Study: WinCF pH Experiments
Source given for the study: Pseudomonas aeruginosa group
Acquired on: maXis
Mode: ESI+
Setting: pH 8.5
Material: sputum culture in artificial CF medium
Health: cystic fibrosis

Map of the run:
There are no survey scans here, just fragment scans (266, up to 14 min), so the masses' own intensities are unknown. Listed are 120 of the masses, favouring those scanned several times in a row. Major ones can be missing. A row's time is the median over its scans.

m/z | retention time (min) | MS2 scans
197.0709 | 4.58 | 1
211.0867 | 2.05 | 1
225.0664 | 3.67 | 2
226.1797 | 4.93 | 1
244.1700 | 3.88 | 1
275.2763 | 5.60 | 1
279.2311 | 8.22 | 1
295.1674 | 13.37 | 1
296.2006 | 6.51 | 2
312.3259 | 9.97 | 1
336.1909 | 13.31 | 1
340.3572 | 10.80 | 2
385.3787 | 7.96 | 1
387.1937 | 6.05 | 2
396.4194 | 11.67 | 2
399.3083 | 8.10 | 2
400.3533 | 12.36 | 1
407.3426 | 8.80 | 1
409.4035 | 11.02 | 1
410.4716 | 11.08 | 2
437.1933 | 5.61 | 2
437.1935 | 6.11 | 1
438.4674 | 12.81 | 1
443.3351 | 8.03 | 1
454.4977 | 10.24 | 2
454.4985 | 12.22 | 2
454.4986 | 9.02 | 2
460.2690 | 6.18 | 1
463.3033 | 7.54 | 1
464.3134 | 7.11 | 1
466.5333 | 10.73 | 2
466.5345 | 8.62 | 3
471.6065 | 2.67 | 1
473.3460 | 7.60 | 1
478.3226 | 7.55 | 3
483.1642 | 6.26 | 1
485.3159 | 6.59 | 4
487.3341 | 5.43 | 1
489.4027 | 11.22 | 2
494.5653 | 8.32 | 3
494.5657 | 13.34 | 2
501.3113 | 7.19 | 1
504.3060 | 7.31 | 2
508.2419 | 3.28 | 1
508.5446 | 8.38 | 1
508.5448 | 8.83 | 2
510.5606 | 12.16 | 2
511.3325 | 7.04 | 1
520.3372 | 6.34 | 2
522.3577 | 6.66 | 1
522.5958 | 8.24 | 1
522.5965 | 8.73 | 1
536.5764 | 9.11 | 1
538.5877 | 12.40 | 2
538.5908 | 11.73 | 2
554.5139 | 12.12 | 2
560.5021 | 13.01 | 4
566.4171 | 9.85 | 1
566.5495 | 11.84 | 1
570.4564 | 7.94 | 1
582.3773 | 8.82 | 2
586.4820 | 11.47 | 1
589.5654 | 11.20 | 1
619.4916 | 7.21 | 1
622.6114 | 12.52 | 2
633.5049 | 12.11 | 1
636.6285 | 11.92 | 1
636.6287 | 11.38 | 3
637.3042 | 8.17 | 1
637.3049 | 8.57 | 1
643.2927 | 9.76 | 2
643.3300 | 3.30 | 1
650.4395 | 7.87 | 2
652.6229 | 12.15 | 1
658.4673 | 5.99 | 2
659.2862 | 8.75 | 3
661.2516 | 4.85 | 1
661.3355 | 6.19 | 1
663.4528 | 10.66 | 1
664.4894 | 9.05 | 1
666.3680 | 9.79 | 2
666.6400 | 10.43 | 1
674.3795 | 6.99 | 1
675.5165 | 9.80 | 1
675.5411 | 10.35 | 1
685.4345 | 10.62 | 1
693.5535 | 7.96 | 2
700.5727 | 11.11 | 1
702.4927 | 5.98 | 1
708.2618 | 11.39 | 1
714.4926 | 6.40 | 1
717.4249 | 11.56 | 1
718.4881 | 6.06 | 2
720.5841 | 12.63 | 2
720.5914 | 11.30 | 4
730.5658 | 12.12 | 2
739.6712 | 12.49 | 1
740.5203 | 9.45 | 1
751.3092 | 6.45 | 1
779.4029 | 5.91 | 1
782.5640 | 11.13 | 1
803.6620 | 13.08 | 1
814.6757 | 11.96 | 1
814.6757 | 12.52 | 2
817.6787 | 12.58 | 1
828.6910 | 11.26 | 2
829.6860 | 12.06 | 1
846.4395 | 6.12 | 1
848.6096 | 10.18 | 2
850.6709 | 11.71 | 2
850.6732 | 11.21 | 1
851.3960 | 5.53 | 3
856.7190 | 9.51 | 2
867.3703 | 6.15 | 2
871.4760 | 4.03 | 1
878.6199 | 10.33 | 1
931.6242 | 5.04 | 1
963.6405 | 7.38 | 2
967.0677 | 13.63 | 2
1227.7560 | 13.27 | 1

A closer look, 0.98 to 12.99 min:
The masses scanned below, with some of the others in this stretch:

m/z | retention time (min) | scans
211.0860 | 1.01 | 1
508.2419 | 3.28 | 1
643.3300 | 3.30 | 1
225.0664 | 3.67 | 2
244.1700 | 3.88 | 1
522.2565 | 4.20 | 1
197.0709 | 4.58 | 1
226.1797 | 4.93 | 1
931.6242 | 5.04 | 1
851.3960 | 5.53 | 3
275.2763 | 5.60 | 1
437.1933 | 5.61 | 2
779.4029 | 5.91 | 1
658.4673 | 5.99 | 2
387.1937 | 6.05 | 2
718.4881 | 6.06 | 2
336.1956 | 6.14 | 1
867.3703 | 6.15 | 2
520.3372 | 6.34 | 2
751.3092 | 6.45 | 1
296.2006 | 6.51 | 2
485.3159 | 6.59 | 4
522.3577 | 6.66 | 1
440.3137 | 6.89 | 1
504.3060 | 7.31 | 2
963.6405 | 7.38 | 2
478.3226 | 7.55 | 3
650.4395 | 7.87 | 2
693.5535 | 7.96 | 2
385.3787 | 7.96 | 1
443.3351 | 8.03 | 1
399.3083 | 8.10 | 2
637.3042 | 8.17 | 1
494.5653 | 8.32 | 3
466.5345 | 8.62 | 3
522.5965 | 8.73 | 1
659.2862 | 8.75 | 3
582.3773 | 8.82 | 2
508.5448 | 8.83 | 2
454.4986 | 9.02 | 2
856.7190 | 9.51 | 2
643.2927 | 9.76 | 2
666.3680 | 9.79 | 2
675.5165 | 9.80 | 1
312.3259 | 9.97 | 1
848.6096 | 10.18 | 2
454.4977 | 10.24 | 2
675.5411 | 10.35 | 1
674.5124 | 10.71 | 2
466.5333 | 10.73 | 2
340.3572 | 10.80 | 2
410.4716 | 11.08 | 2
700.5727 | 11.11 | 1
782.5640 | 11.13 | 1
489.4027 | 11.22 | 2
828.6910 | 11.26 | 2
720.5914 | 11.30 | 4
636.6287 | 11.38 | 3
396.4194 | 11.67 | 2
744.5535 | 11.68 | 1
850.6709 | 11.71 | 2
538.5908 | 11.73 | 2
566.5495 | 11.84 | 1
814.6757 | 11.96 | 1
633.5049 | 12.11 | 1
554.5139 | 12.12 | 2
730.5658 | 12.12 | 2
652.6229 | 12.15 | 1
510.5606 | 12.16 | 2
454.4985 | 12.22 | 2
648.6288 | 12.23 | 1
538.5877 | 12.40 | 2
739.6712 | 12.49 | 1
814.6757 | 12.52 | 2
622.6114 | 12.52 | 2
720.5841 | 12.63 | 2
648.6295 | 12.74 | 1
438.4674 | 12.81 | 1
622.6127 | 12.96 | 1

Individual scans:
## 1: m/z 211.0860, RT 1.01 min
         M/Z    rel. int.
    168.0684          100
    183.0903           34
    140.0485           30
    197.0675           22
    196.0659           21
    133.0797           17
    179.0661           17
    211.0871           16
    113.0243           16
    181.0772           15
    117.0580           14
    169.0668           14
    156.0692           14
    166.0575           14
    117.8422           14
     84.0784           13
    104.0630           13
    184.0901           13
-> Precursor loses CO to 183.0903. Ion C13H11N2O+, likely [M+H]+ of C13H10N2O; structure open.

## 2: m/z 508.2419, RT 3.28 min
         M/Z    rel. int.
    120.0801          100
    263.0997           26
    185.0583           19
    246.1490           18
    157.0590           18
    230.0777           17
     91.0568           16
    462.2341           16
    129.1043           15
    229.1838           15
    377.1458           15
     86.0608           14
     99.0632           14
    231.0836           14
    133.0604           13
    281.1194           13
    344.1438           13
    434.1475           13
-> Precursor loses CH2O2 to 462.2341. Small ions: 120.0801 C8H10N+, 86.0608 C4H8NO+.

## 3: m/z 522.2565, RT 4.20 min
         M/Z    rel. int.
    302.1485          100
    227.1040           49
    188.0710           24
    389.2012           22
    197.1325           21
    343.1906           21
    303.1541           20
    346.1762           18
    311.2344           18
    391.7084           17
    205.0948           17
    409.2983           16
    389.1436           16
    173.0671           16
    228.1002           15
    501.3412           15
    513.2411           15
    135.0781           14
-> No confident match or formula.

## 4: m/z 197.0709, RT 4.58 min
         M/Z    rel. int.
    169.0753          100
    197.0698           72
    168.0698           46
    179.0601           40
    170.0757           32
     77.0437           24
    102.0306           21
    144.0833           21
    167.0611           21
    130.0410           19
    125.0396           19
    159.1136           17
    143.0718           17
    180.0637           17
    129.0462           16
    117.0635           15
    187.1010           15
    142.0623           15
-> Precursor loses H2O to 179.0601, CO to 169.0753, CH2O to 167.0611. Ion C12H9N2O+, likely [M+H]+ of C12H8N2O; structure open.

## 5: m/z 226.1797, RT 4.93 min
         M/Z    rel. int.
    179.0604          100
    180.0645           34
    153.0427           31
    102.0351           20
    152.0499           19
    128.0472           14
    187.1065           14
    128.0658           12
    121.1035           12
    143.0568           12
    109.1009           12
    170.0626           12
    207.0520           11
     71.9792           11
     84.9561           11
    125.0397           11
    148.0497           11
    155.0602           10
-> Tentative composition C13H24NO2+. Some main peaks are unassigned, so the spectrum may be mixed.

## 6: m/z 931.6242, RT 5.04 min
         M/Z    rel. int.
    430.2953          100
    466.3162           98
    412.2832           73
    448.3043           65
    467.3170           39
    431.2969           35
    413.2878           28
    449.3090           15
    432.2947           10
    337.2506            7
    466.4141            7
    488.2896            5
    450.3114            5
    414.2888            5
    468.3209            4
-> The ion is C52H87N2O12+. (p = 1.00) Likely class: Steroids and steroid derivatives.

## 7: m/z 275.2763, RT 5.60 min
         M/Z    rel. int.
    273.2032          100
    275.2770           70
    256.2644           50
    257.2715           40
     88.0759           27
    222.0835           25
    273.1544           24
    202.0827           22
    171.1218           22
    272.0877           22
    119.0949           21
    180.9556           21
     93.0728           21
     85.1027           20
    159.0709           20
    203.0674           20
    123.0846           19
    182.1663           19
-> No annotation.

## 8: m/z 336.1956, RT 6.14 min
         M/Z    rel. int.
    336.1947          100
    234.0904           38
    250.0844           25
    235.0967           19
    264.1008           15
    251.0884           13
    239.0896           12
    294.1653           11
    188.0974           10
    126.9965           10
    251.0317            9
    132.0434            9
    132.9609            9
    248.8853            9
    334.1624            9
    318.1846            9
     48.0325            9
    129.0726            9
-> Precursor loses H2O to 318.1846. The ion is C22H26NO2+.

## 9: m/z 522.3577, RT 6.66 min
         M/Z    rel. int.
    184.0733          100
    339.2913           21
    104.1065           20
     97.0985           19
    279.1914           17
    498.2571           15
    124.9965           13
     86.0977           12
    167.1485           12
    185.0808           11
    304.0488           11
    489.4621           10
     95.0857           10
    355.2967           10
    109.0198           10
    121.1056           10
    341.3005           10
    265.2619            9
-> Fragment formulas: 185.0808 C9H13O4+, 104.1065 C5H14NO+. Fragments are those of a lysophosphatidylcholine. Mass fits LPC 18:1, C26H52NO7P, as [M+H]+.

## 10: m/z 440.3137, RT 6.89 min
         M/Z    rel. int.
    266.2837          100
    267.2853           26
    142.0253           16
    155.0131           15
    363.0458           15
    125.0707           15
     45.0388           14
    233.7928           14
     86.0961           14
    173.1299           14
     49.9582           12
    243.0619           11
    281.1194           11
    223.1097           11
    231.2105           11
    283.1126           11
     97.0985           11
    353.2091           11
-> Small ions: 86.0961 C5H12N+. Formula candidates: C21H47NO6P+, score 0.26.

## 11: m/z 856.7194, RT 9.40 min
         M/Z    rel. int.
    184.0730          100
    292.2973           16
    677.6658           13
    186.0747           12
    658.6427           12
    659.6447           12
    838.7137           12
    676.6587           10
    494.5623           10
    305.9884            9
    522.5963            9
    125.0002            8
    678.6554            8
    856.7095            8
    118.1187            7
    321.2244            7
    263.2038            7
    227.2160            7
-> Level 3: PC O-42:2 | C50H98NO7P | [M+H]+.

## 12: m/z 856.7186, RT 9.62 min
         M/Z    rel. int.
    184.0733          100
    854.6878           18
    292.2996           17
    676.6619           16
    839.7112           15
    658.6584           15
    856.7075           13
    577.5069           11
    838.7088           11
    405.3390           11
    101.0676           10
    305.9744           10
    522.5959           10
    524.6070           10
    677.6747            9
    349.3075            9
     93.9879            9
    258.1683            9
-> Fragments: 838.7088 C50H97NO6P+, 676.6619 C44H86NO3+, 522.5959 C36H76N+, 349.3075 C23H41O2+, 292.2996 C20H38N+, 258.1683 C13H24NO4+. ether phosphatidylcholine; PC O-42:2; C50H98NO7P; [M+H]+.

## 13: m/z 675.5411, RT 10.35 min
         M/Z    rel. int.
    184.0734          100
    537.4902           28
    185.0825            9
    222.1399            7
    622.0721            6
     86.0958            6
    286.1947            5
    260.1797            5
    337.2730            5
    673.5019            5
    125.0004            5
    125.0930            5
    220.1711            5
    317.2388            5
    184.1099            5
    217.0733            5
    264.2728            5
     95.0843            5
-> SM 32:1;O2, C37H75N2O6P, [M+H]+; sphingomyelin by its class-specific fragments.

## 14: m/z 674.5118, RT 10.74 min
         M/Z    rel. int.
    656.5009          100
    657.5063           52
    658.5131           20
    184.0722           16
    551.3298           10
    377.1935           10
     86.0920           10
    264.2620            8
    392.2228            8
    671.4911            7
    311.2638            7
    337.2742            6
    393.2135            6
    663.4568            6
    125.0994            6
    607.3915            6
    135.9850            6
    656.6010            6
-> Precursor loses H2O to 656.5009. Formula candidates: C37H73NO7P+, score 0.81. The first would be C37H72NO7P as [M+H]+.

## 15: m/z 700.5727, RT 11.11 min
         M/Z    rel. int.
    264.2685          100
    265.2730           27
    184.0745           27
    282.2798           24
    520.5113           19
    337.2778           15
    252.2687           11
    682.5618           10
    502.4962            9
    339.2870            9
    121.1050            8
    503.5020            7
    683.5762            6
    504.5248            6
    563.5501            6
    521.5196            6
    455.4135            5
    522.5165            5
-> The fragments point to hexosylceramide: HexCer 18:1;O2/16:0, C40H77NO8, [M+H]+.

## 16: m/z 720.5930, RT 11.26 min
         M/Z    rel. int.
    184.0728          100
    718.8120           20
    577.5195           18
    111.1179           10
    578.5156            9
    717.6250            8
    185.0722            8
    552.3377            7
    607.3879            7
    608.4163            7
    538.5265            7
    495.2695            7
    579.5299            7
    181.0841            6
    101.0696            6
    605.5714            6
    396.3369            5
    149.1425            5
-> Lipid: PC O-32:0 (C40H82NO7P, [M+H]+).

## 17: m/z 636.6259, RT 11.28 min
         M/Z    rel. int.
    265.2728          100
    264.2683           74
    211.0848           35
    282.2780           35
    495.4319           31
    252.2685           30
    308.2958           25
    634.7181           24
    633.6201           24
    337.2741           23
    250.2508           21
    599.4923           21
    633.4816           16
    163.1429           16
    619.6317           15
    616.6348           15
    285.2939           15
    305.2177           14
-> Assigned product ions: 282.2780 C18H36NO+, 264.2683 C18H34N+. ceramide; Cer 18:1;O2/23:0; C41H81NO3; [M+H]+.

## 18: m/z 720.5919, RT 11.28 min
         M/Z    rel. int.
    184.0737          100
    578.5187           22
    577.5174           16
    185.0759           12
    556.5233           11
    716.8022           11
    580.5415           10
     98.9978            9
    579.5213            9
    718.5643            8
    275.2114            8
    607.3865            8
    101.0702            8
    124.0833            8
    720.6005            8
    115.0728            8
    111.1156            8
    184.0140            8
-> Level 3: PC O-32:0 | C40H82NO7P | [M+H]+.

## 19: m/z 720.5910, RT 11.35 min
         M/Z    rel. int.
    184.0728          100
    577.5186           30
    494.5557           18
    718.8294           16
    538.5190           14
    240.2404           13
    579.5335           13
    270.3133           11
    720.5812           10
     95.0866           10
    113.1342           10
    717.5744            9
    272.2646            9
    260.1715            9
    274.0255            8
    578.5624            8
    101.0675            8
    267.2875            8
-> Assigned ions: 579.5335 C37H71O4+, 577.5186 C37H69O4+, 538.5190 C34H68NO3+. [M+H]+ of PC O-32:0, C40H82NO7P (rule-based lipid annotation).

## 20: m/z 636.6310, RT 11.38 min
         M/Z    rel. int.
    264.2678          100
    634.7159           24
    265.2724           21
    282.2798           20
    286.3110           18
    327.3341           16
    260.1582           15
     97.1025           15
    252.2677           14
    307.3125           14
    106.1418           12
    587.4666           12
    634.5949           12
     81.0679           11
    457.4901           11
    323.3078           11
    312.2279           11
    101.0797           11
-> Cer 18:1;O2/23:0, C41H81NO3, [M+H]+; ceramide by its class-specific fragments.

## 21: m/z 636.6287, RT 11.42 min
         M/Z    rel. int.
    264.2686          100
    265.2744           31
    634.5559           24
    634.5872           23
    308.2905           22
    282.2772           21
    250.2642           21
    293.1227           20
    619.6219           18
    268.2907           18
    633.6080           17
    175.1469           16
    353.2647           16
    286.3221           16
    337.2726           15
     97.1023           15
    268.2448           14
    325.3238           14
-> Level 3: Cer 18:1;O2/23:0 | C41H81NO3 | [M+H]+.

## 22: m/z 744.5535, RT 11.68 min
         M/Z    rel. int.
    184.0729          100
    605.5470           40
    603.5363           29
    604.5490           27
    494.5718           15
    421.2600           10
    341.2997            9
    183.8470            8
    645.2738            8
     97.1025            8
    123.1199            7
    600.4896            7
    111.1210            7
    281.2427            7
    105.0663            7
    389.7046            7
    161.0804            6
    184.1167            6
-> Peaks explained: 605.5470 C39H73O4+, 603.5363 C39H71O4+, 161.0804 C7H13O4+. The ion is C41H79NO8P+. (p = 0.96) Likely class: Glycerophospholipids.

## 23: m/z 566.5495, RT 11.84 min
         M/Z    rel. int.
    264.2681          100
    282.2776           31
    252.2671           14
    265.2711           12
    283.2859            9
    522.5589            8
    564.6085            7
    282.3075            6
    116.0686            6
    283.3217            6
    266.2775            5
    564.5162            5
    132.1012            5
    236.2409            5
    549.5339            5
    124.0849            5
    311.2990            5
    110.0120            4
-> ceramide; Cer 18:1;O2/18:0; C36H71NO3; [M+H]+. Double-bond positions are not determined.

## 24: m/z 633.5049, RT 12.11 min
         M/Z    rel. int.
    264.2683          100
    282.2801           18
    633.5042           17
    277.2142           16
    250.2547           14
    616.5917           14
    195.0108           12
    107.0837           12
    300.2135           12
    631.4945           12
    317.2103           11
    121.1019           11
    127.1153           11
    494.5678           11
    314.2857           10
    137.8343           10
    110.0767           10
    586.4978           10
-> Likely the lipid HexCer 28:1;O2 (C34H65NO8, [M+NH4]+). (p = 0.74)

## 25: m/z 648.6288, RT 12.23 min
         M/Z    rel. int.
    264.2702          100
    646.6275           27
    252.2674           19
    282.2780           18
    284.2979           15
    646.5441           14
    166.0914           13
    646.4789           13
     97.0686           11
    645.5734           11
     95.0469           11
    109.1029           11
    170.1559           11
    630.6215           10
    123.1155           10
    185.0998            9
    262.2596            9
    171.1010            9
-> Fragments are those of a ceramide. Mass fits Cer 18:1;O2/24:1, C42H81NO3, as [M+H]+.

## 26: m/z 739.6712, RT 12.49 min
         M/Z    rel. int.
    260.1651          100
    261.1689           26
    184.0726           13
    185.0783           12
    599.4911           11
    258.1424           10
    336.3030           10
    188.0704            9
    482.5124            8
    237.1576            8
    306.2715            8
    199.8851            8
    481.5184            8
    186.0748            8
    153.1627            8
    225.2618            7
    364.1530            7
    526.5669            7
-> Small ions: 153.1627 C11H21+.

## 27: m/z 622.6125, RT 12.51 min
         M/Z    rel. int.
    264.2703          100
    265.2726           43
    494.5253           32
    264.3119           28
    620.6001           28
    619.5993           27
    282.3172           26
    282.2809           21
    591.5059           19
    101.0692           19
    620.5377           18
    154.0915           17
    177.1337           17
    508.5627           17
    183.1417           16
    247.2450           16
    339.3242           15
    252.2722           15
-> Fragments are those of a ceramide. Mass fits Cer 18:1;O2/22:0, C40H79NO3, as [M+H]+.

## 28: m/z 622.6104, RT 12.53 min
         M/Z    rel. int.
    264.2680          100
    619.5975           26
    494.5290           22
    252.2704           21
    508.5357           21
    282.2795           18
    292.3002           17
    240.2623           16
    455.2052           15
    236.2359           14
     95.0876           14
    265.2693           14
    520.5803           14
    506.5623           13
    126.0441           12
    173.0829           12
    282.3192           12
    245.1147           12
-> Peaks explained: 494.5290 C33H68NO+, 282.2795 C18H36NO+, 264.2680 C18H34N+. ceramide; Cer 18:1;O2/22:0; C40H79NO3; [M+H]+.

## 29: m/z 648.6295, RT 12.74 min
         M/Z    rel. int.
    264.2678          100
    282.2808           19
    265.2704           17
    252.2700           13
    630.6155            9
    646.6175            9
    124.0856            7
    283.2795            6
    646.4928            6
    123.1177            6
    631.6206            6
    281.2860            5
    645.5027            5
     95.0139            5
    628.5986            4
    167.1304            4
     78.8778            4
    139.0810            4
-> Level 3: Cer 18:1;O2/24:1 | C42H81NO3 | [M+H]+.

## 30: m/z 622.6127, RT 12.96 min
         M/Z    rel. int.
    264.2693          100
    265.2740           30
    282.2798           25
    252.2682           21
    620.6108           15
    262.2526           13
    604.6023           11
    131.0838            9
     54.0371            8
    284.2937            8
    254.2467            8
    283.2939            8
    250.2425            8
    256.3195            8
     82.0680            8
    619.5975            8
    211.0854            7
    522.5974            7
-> The fragments point to ceramide: Cer 18:1;O2/22:0, C40H79NO3, [M+H]+.

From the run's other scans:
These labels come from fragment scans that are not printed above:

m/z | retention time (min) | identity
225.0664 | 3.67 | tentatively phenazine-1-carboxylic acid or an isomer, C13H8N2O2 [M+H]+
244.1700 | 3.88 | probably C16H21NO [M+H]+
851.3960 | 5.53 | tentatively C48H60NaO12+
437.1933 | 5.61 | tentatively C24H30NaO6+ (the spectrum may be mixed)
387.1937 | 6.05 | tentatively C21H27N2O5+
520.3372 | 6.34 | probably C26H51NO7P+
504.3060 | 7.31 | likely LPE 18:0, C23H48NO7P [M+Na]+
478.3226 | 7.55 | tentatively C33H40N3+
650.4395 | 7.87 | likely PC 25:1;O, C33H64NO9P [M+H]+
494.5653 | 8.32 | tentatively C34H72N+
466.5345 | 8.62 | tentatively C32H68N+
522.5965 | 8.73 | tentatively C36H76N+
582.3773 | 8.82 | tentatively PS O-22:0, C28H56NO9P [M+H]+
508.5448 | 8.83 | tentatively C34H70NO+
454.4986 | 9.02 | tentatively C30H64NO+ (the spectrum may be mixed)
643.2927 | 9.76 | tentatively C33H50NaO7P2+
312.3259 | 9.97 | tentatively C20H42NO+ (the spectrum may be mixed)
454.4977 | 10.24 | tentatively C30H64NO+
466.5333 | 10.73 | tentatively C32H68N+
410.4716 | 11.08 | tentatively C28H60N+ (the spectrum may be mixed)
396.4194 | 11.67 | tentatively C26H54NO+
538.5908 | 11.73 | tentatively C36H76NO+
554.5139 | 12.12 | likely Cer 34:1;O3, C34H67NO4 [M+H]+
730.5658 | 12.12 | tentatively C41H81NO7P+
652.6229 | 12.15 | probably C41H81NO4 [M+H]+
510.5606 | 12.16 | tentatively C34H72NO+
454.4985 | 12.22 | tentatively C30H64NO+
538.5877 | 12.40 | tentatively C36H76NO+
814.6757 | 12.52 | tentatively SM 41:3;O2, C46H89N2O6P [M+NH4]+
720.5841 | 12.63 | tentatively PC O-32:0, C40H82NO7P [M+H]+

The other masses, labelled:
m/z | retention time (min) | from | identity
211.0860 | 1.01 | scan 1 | probably C13H10N2O [M+H]+
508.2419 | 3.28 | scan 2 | unknown
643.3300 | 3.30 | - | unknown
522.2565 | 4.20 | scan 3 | unknown
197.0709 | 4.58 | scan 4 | probably C12H8N2O [M+H]+
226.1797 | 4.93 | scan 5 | tentatively C13H24NO2+ (the spectrum may be mixed)
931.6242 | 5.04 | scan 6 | C52H87N2O12+
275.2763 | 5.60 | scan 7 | unknown
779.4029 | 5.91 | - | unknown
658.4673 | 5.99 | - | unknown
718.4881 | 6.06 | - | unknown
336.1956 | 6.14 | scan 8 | probably C22H26NO2+
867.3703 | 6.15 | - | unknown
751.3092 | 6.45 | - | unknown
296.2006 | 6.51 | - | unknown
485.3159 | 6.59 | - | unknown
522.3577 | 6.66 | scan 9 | LPC 18:1, C26H52NO7P [M+H]+
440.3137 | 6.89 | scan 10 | unknown
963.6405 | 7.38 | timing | probably [2M+H]+ of the molecule that gives 504.3060 (likely LPE 18:0)
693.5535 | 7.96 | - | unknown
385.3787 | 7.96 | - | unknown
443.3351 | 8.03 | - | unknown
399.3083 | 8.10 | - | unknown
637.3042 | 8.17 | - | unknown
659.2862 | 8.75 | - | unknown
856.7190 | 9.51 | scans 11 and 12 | PC O-42:2, C50H98NO7P [M+H]+
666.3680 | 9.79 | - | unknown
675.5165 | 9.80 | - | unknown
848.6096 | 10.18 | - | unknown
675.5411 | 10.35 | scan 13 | SM 32:1;O2, C37H75N2O6P [M+H]+
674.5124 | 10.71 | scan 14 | unknown
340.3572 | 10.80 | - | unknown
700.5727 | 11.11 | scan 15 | HexCer 18:1;O2/16:0, C40H77NO8 [M+H]+
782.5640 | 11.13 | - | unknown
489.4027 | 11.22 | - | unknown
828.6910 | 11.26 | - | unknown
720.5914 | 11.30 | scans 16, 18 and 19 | PC O-32:0, C40H82NO7P [M+H]+
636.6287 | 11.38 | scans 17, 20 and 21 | Cer 18:1;O2/23:0, C41H81NO3 [M+H]+
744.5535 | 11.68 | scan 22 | C41H79NO8P+
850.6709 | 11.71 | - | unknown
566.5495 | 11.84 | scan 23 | Cer 18:1;O2/18:0, C36H71NO3 [M+H]+
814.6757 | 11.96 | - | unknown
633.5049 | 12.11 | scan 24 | likely HexCer 28:1;O2, C34H65NO8 [M+NH4]+
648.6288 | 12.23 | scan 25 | Cer 18:1;O2/24:1, C42H81NO3 [M+H]+
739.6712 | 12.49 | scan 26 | unknown
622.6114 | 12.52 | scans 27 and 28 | Cer 18:1;O2/22:0, C40H79NO3 [M+H]+
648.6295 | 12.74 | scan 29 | Cer 18:1;O2/24:1, C42H81NO3 [M+H]+
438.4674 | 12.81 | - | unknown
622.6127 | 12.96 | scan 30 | Cer 18:1;O2/22:0, C40H79NO3 [M+H]+

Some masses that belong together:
- At 7.31 min, 2 masses probably come from one molecule, likely LPE 18:0 (C23H48NO7P): 504.3060 [M+Na]+ and 963.6405 [2M+H]+.